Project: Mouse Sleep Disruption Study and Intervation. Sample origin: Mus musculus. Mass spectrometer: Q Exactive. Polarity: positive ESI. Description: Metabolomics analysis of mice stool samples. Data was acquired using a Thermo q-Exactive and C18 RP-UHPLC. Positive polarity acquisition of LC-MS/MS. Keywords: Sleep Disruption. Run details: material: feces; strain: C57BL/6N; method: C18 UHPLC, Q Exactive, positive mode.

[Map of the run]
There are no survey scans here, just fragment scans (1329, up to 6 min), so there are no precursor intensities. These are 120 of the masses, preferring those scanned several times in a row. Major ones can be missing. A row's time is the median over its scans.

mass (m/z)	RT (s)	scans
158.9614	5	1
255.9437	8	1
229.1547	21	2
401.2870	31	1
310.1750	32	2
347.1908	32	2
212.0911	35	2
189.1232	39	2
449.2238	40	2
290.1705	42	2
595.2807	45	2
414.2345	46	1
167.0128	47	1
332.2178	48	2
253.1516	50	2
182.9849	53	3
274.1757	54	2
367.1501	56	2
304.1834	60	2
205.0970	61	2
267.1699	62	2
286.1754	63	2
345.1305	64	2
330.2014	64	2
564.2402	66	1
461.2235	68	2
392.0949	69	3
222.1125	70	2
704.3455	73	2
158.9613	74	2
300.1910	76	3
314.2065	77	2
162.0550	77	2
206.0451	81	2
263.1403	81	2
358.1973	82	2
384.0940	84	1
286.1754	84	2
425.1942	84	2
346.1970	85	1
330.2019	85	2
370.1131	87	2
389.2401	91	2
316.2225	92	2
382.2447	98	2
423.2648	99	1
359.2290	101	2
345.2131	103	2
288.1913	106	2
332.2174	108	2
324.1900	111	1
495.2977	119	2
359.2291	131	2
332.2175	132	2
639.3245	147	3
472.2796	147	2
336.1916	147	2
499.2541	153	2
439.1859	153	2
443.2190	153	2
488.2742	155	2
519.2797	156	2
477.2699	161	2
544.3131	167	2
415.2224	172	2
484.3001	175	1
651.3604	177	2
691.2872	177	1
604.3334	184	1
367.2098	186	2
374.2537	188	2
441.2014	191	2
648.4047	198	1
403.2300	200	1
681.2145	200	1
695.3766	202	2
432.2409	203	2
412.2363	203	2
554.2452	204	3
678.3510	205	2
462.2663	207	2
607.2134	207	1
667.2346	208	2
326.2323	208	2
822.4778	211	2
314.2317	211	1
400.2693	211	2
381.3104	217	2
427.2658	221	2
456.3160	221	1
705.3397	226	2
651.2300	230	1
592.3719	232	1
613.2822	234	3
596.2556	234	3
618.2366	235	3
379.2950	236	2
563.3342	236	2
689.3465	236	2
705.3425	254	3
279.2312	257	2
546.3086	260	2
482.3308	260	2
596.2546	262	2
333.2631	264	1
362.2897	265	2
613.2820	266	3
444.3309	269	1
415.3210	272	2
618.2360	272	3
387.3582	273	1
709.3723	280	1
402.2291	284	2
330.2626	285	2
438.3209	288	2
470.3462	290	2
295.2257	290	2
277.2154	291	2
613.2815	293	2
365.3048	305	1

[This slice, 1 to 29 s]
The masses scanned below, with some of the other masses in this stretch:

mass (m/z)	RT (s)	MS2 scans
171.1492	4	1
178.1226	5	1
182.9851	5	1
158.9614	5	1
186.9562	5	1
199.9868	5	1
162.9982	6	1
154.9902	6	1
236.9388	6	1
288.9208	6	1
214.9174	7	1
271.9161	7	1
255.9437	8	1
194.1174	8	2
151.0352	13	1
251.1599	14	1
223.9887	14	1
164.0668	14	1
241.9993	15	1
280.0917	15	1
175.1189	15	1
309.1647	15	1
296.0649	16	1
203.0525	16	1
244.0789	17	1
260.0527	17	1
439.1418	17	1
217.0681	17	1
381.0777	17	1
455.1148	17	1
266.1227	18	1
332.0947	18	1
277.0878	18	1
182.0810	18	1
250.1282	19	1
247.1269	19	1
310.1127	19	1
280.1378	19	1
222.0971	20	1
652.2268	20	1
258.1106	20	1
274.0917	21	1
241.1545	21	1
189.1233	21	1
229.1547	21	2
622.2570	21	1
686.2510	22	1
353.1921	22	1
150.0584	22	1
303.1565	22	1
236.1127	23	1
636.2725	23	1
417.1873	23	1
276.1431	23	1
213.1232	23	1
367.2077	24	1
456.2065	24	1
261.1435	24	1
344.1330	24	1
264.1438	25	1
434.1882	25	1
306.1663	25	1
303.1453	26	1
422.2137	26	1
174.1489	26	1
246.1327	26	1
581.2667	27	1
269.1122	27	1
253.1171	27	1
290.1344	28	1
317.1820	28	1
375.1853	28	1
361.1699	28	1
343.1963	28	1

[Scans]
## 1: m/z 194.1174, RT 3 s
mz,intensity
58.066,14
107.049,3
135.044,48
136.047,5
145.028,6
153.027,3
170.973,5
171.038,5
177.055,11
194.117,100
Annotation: Likely formula C11H15NO2 ([M+H]+, ion C11H16NO2+). A better scan would help confirm this.
Possible structures for C11H15NO2 [M+H]+ (probability):
8% Butyl 4-aminobenzoate, CCCCOC(=O)c1ccc(N)cc1
5% CNC(C)Cc1cccc(C(=O)O)c1 (in silico)
3% 4-[2-(methylamino)propyl]benzoic acid, CNC(C)Cc1ccc(C(=O)O)cc1
84% other
Fragment ions:
m/z 58.066 C3H8N+ (loss of C8H8O2)
m/z 107.049 C7H7O+ (loss of C4H9NO)
m/z 135.044 C8H7O2+ (loss of C3H9N)
m/z 194.117 precursor

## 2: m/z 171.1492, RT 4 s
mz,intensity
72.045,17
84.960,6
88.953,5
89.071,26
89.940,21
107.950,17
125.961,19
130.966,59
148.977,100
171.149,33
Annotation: Best ion formula, uncertain: C9H19N2O+. Much of the strong signal is not assigned to this ion.

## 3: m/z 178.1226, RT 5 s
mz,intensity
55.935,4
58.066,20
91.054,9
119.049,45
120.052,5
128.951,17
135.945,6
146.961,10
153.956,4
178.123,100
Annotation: Likely trimethyl(phenacyl)azanium, C[N+](C)(C)CC(=O)c1ccccc1 (C11H16NO, [M]+).
Possible structures for C11H16NO [M]+ (probability):
75% trimethyl(phenacyl)azanium, C[N+](C)(C)CC(=O)c1ccccc1
25% other
Fragment ions:
m/z 58.066 C3H8N+ dimethyliminium
m/z 91.054 C7H7+ (loss of C4H9NO)
m/z 119.049 C8H7O+ (*CC(=O)c1ccccc1)
m/z 178.123 precursor

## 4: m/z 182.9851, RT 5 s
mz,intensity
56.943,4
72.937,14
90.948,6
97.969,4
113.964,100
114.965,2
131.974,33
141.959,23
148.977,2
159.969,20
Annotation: Reads as inorganic or metal-containing ion.

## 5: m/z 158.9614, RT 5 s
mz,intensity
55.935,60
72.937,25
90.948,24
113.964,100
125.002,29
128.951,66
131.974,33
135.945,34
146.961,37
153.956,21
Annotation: Reads as salt cluster ion.

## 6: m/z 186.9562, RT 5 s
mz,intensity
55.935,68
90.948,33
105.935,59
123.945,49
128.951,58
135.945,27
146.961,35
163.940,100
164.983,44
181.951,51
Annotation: Reads as inorganic or metal-containing ion.

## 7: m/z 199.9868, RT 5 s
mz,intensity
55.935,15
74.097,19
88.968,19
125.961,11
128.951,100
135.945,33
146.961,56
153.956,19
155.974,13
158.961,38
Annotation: Reads as inorganic or metal-containing ion.

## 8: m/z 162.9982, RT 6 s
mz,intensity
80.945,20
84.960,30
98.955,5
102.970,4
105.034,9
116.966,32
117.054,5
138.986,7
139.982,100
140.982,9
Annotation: Reads as inorganic or metal-containing ion. A better scan would help confirm this.

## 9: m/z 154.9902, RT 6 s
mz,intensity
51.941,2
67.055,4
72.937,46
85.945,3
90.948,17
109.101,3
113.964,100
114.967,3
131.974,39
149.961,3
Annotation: Reads as inorganic or metal-containing ion.

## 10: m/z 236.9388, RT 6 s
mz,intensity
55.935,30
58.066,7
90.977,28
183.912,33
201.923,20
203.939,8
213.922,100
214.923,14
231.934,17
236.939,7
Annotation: Reads as inorganic or metal-containing ion.

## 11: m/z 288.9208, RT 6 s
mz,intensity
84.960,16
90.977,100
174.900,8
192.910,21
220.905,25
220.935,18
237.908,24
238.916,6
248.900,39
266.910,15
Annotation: Reads as inorganic or metal-containing ion.

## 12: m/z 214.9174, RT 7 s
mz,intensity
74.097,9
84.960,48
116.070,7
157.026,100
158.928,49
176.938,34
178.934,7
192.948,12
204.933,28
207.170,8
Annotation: Reads as inorganic or metal-containing ion.

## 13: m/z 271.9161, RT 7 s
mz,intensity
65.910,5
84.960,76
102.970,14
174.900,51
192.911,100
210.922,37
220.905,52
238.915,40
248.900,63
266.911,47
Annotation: Reads as inorganic or metal-containing ion.

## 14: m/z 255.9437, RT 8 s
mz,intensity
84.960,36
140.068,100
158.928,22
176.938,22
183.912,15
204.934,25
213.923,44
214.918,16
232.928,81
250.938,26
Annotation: Reads as inorganic or metal-containing ion.

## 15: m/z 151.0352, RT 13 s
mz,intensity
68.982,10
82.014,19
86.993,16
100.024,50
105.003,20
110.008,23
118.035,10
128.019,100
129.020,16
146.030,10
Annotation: Probably not a sample metabolite as such: magnesium adduct ion, MgC5H7N2O2+.

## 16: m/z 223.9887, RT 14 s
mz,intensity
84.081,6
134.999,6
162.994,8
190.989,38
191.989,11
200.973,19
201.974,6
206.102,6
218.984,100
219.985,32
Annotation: Reads as metal adduct ion.

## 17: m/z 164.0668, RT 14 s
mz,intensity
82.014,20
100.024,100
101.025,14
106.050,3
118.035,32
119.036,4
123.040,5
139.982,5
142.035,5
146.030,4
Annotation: Probably not a sample metabolite as such: magnesium adduct ion, MgC6H10N3O+.

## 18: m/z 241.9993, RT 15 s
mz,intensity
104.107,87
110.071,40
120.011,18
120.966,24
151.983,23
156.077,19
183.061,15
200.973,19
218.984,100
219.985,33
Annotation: Reads as inorganic or metal-containing ion. A better scan would help confirm this.

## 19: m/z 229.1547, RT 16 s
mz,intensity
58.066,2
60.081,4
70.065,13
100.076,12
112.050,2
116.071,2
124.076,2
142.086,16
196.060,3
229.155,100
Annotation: Tentatively Tmap, CC(C(=O)N1CCCC1C(=O)[O-])[N+](C)(C)C (C11H21N2O3, [M]+). Class: Carboxylic acids and derivatives.
Possible structures for C11H20N2O3 [M]+ (probability):
67% Tmap, CC(C(=O)N1CCCC1C(=O)[O-])[N+](C)(C)C
33% other
Fragment ions:
m/z 58.066 C3H8N+ (loss of C8H13NO3)
m/z 60.081 C3H10N+ (loss of C8H11NO3)
m/z 70.065 C4H8N+ (loss of C7H13NO3)
m/z 100.076 C5H10NO+ (loss of C6H11NO2)
m/z 116.071 C5H10NO2+ (loss of C6H11NO)
m/z 124.076 C7H10NO+ (loss of C4H11NO2)
m/z 142.086 C7H12NO2+ (loss of C4H9NO)
m/z 229.155 precursor

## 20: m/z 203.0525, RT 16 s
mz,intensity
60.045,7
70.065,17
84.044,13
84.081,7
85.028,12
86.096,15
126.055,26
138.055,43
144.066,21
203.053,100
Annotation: Low-mass fragments fit 84.044 C4H6NO+, 60.045 C2H6NO+. Often a marker: 84.044 (glutamate or glutamine fragment); isomers are possible. No formula scored well. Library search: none.

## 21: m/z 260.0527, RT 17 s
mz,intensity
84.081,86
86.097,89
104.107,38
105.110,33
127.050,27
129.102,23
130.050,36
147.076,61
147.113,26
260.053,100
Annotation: Low-mass fragments fit 130.050 C5H8NO3+, 104.107 C5H14NO+. Often a marker: 104.107 (choline); isomers are possible. No formula scored well. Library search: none.

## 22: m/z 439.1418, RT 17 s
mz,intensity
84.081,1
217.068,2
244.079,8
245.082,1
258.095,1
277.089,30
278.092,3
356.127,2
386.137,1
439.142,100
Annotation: Best ion formula, uncertain: C15H28NaO13+. This spectrum alone may not be enough to confirm it.
Fragment ions:
m/z 217.068 C7H14NaO6+
m/z 277.089 C9H18NaO8+ (loss of C6H10O5)
m/z 439.142 precursor

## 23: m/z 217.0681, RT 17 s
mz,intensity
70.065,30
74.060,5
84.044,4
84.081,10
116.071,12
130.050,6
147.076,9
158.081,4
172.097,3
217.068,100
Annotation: Low-mass fragments fit 147.076 C5H11N2O3+, 84.044 C4H6NO+, 74.060 C3H8NO+, 70.065 C4H8N+. Often a marker: 70.065 (proline immonium); isomers are possible. No formula scored well. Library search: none.

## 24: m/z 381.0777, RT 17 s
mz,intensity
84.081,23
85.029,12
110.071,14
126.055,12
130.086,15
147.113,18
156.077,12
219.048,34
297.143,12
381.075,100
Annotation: Low-mass fragments fit 147.113 C6H15N2O2+, 85.029 C4H5O2+, 84.081 C5H10N+. Often a marker: 84.081 (lysine or pipecolate immonium); isomers are possible. No formula scored well. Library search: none.

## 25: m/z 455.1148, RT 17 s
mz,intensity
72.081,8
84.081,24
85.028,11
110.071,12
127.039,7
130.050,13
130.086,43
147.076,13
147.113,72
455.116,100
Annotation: Low-mass fragments fit 147.076 C5H11N2O3+, 130.050 C5H8NO3+, 85.028 C4H5O2+, 84.081 C5H10N+, 72.081 C4H10N+. Often a marker: 84.081 (lysine or pipecolate immonium); isomers are possible. No formula scored well. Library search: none.

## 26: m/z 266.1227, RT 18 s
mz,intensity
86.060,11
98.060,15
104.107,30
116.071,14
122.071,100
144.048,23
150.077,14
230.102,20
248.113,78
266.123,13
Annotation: Composition C10H20NO7+; not identified further. Class: Carboxylic acids and derivatives.
Fragment ions:
m/z 86.060 C4H8NO+ (loss of C6H12O6)
m/z 98.060 C5H8NO+ (loss of C5H12O6)
m/z 104.107 C5H14NO+ (loss of C5H6O6)
m/z 116.071 C5H10NO2+ (loss of C5H10O5)
m/z 230.102 C10H16NO5+ (loss of 2 H2O)
m/z 248.113 C10H18NO6+ (loss of H2O)
m/z 266.123 precursor

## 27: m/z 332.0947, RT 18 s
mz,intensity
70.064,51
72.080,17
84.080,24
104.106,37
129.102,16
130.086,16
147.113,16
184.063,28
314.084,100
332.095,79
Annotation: Likely formula C11H19NO9 ([M+Na]+, ion C11H19NNaO9+).
Fragment ions:
m/z 70.064 C4H8N+
m/z 72.080 C4H10N+
m/z 84.080 C5H10N+
m/z 130.086 C6H12NO2+
m/z 314.084 C11H17NNaO8+ (loss of H2O)
m/z 332.095 precursor

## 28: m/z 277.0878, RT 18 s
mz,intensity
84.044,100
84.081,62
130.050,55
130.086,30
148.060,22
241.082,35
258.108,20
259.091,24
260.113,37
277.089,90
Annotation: No formula scored well. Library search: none.

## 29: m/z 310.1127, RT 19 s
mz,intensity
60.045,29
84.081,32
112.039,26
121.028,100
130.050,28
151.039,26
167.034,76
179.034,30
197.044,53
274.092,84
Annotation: Appears at about the same time as scan 27, and together they fit one molecule, C11H19NO9, as [M+Na]+ there and [M+H]+ here. [M+H]+, C11H19NO9, CC(O)=NC1C(O)CC(O)(C(=O)O)OC1C(O)C(O)CO, N-acetylneuraminate [level 2] Could also be Aceneuramic acid (CC(=O)NC(C(O)CC(=O)C(=O)O)C(O)C(O)C(O)CO). Compound class: Organooxygen compounds.
Fragment ions:
m/z 60.045 C2H6NO+
m/z 112.039 C5H6NO2+ (loss of C6H14O7)
m/z 121.028 C7H5O2+
m/z 130.050 C5H8NO3+ (loss of C6H12O6)
m/z 151.039 C8H7O3+
m/z 167.034 C8H7O4+
m/z 179.034 C9H7O4+
m/z 197.044 C9H9O5+
m/z 274.092 C11H16NO7+ (loss of 2 H2O)

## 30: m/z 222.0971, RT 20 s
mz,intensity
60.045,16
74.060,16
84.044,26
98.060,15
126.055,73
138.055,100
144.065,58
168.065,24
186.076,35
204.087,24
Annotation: Putatively N-acetylglucosamine (C8H15NO6, [M+H]+): CC(=O)NC1C(O)OC(CO)C(O)C1O The spectrum does not separate it from N-Acetyl-D-Mannosamine (CC(O)=NC(C=O)C(O)C(O)C(O)CO). Compound class: Organooxygen compounds.
Fragment ions:
m/z 60.045 C2H6NO+ (loss of C6H10O5)
m/z 84.044 C4H6NO+ (loss of C4H10O5)
m/z 98.060 C5H8NO+ (loss of C3H8O5)
m/z 126.055 C6H8NO2+
m/z 138.055 C7H8NO2+
m/z 144.065 C6H10NO3+ (loss of C2H6O3)
m/z 168.065 C8H10NO3+ (loss of 3 H2O)
m/z 186.076 C8H12NO4+ (loss of 2 H2O)
m/z 204.087 C8H14NO5+ (loss of H2O)

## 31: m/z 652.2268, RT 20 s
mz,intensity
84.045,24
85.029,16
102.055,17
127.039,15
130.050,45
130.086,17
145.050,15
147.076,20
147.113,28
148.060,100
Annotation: Low-mass fragments fit 130.050 C5H8NO3+, 102.055 C4H8NO2+, 85.029 C4H5O2+, 84.045 C4H6NO+. Often a marker: 84.045 (glutamate or glutamine fragment); isomers are possible. No formula scored well. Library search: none.

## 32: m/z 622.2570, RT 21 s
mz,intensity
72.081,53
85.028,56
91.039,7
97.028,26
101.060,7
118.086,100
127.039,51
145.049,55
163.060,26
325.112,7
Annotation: Low-mass fragments fit 118.086 C5H12NO2+, 91.039 C3H7O3+, 85.028 C4H5O2+, 72.081 C4H10N+. No formula scored well. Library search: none.

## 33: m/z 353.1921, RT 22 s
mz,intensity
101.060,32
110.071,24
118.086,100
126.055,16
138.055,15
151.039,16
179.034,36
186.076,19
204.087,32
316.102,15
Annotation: Low-mass fragments fit 118.086 C5H12NO2+. No formula scored well. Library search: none.

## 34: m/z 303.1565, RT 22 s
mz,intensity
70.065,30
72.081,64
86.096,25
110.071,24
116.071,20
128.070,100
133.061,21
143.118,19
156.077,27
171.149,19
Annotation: Best ion formula, uncertain: C13H23N2O6+. This spectrum alone may not be enough to confirm it.
Fragment ions:
m/z 70.065 C4H8N+
m/z 72.081 C4H10N+
m/z 86.096 C5H12N+
m/z 116.071 C5H10NO2+ (loss of C8H13NO4)
m/z 128.070 C6H10NO2+ (loss of C7H13NO4)
m/z 133.061 C4H9N2O3+ (loss of C9H14O3)
m/z 143.118 C7H15N2O+ (loss of C6H8O5)
m/z 171.149 C9H19N2O+ (loss of C4H4O5)

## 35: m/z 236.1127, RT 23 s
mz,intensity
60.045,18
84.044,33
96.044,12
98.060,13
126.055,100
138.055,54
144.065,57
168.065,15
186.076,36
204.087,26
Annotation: [M+H]+ of C9H17NO6; probably Methyl 2-acetamido-2-deoxy-glucopyranoside, COC1OC(CO)C(O)C(O)C1NC(C)=O or a near isomer. Class: Organooxygen compounds.
Possible structures for C9H17NO6 [M+H]+ (probability):
30% Methyl 2-acetamido-2-deoxy-glucopyranoside, COC1OC(CO)C(O)C(O)C1NC(C)=O
4% COC1OC(CO)C(O)C(NC(C)=O)C1O
3% COC1OC(C(O)CO)C(O)C1NC(C)=O
63% other
Fragment ions:
m/z 60.045 C2H6NO+ (loss of C7H12O5)
m/z 84.044 C4H6NO+ (loss of C5H12O5)
m/z 96.044 C5H6NO+
m/z 98.060 C5H8NO+ (loss of C4H10O5)
m/z 126.055 C6H8NO2+
m/z 138.055 C7H8NO2+
m/z 144.065 C6H10NO3+ (loss of C3H8O3)
m/z 168.065 C8H10NO3+
m/z 186.076 C8H12NO4+
m/z 204.087 C8H14NO5+ (loss of CH4O)

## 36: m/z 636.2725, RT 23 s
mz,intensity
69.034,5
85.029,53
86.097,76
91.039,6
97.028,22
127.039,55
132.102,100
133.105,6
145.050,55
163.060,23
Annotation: Low-mass fragments fit 91.039 C3H7O3+, 86.097 C5H12N+, 85.029 C4H5O2+. Often a marker: 86.097 (leucine or isoleucine immonium); isomers are possible. No formula scored well. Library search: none.

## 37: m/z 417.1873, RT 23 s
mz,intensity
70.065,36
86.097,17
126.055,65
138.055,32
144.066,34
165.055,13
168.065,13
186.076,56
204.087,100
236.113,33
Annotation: Low-mass fragments fit 144.066 C6H10NO3+, 86.097 C5H12N+, 70.065 C4H8N+. Often a marker: 86.097 (leucine or isoleucine immonium), 70.065 (proline immonium); isomers are possible. No formula scored well. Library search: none.

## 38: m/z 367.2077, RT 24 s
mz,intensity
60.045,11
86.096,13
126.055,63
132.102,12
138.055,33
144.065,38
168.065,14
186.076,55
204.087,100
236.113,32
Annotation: Low-mass fragments fit 144.065 C6H10NO3+, 86.096 C5H12N+, 60.045 C2H6NO+. No formula scored well. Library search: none.

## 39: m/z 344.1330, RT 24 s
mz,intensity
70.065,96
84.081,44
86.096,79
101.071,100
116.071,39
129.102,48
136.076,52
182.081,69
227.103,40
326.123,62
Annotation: Composition C15H22NO8+; not identified further. Class: Carboxylic acids and derivatives.
Fragment ions:
m/z 70.065 C4H8N+
m/z 84.081 C5H10N+
m/z 86.096 C5H12N+
m/z 116.071 C5H10NO2+
m/z 136.076 C8H10NO+
m/z 182.081 C9H12NO3+ (loss of C6H10O5)
m/z 326.123 C15H20NO7+ (loss of H2O)

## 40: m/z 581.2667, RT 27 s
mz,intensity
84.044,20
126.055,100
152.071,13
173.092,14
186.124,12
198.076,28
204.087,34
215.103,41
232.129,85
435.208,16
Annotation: Neutral losses: C6H10O4 to 435.208. Low-mass fragments fit 84.044 C4H6NO+. Often a marker: 84.044 (glutamate or glutamine fragment); isomers are possible. No formula scored well. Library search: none.

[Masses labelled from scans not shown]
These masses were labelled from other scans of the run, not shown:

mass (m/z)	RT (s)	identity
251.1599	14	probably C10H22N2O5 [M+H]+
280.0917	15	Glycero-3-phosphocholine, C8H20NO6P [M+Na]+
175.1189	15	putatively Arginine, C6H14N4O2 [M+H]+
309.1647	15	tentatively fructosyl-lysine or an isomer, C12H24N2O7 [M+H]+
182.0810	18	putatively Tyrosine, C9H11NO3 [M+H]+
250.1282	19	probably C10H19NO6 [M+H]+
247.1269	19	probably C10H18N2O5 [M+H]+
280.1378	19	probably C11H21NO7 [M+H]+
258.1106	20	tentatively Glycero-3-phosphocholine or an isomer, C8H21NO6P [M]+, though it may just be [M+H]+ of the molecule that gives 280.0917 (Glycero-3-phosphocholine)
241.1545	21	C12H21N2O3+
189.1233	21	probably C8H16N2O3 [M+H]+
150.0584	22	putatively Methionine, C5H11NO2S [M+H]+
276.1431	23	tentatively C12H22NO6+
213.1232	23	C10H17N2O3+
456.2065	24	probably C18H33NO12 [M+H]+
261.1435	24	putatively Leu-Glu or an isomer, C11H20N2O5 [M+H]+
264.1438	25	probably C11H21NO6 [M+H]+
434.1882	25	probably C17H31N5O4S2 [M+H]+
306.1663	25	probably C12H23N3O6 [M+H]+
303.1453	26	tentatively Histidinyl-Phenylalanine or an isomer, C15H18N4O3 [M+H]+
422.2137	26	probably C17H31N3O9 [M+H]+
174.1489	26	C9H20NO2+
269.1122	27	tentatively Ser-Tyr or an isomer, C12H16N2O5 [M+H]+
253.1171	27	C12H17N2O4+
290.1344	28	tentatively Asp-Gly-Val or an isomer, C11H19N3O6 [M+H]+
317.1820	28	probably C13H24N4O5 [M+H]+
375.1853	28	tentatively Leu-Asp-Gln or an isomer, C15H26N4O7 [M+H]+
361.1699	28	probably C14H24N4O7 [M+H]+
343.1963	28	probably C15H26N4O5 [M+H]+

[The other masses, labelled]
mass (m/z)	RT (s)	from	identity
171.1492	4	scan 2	tentatively C9H19N2O+ (the spectrum may be mixed)
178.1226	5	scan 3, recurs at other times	likely trimethyl(phenacyl)azanium, C11H16NO [M]+ (perhaps background, or a peak's tail)
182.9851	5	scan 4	probably an inorganic or metal-containing ion
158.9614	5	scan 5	probably a salt cluster ion
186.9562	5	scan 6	probably an inorganic or metal-containing ion
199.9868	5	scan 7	probably an inorganic or metal-containing ion
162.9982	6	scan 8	probably an inorganic or metal-containing ion
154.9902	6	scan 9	probably an inorganic or metal-containing ion
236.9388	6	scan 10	probably an inorganic or metal-containing ion
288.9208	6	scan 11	probably an inorganic or metal-containing ion
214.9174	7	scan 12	probably an inorganic or metal-containing ion
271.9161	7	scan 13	probably an inorganic or metal-containing ion
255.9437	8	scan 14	probably an inorganic or metal-containing ion
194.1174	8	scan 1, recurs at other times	probably C11H15NO2 [M+H]+ (perhaps background, or a peak's tail)
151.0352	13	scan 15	probably a magnesium adduct ion
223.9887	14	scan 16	probably a metal adduct ion
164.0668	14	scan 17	probably a magnesium adduct ion
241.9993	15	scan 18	probably an inorganic or metal-containing ion
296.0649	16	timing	probably [M+K]+ of the molecule that gives 280.0917 (Glycero-3-phosphocholine)
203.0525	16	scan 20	unknown
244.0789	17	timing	probably [M+Na]+ of the molecule that gives 222.0971 (putatively N-acetylglucosamine or an isomer)
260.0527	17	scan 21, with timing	probably [M+K]+ of the molecule that gives 222.0971 (putatively N-acetylglucosamine or an isomer)
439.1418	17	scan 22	tentatively C15H28NaO13+
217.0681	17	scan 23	unknown
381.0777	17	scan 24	unknown
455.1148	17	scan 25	unknown
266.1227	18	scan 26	C10H20NO7+
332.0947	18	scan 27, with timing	probably [M+Na]+ of the molecule that gives 310.1127 (putatively N-acetylneuraminate or an isomer)
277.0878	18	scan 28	unknown
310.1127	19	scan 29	putatively N-acetylneuraminate or an isomer, C11H19NO9 [M+H]+
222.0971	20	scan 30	putatively N-acetylglucosamine or an isomer, C8H15NO6 [M+H]+
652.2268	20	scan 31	unknown
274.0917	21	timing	probably [M+H-2H2O]+ of the molecule that gives 310.1127 (putatively N-acetylneuraminate or an isomer)
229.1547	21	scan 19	tentatively Tmap, C11H21N2O3 [M]+
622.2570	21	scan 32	unknown
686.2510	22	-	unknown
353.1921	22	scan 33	unknown
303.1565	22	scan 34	tentatively C13H23N2O6+
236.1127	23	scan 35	likely Methyl 2-acetamido-2-deoxy-glucopyranoside or an isomer, C9H17NO6 [M+H]+
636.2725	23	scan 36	unknown
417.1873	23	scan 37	unknown
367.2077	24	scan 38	unknown
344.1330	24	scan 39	C15H22NO8+
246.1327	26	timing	probably [M+H-H2O]+ of the molecule that gives 264.1438 (C11H21NO6)
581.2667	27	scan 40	unknown

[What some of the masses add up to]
- At 15 s, 2 masses probably come from one molecule, Glycero-3-phosphocholine (C8H20NO6P): 280.0917 [M+Na]+ and 296.0649 [M+K]+.
- At 19 s, 3 masses probably come from one molecule, putatively N-acetylneuraminate or an isomer (C11H19NO9): 310.1127 [M+H]+, 332.0947 [M+Na]+ and 274.0917 [M+H-2H2O]+.
- At 20 s, 3 masses probably come from one molecule, putatively N-acetylglucosamine or an isomer (C8H15NO6): 222.0971 [M+H]+, 244.0789 [M+Na]+ and 260.0527 [M+K]+.
- At 25 s, 2 masses probably come from one molecule, C11H21NO6: 264.1438 [M+H]+ and 246.1327 [M+H-H2O]+.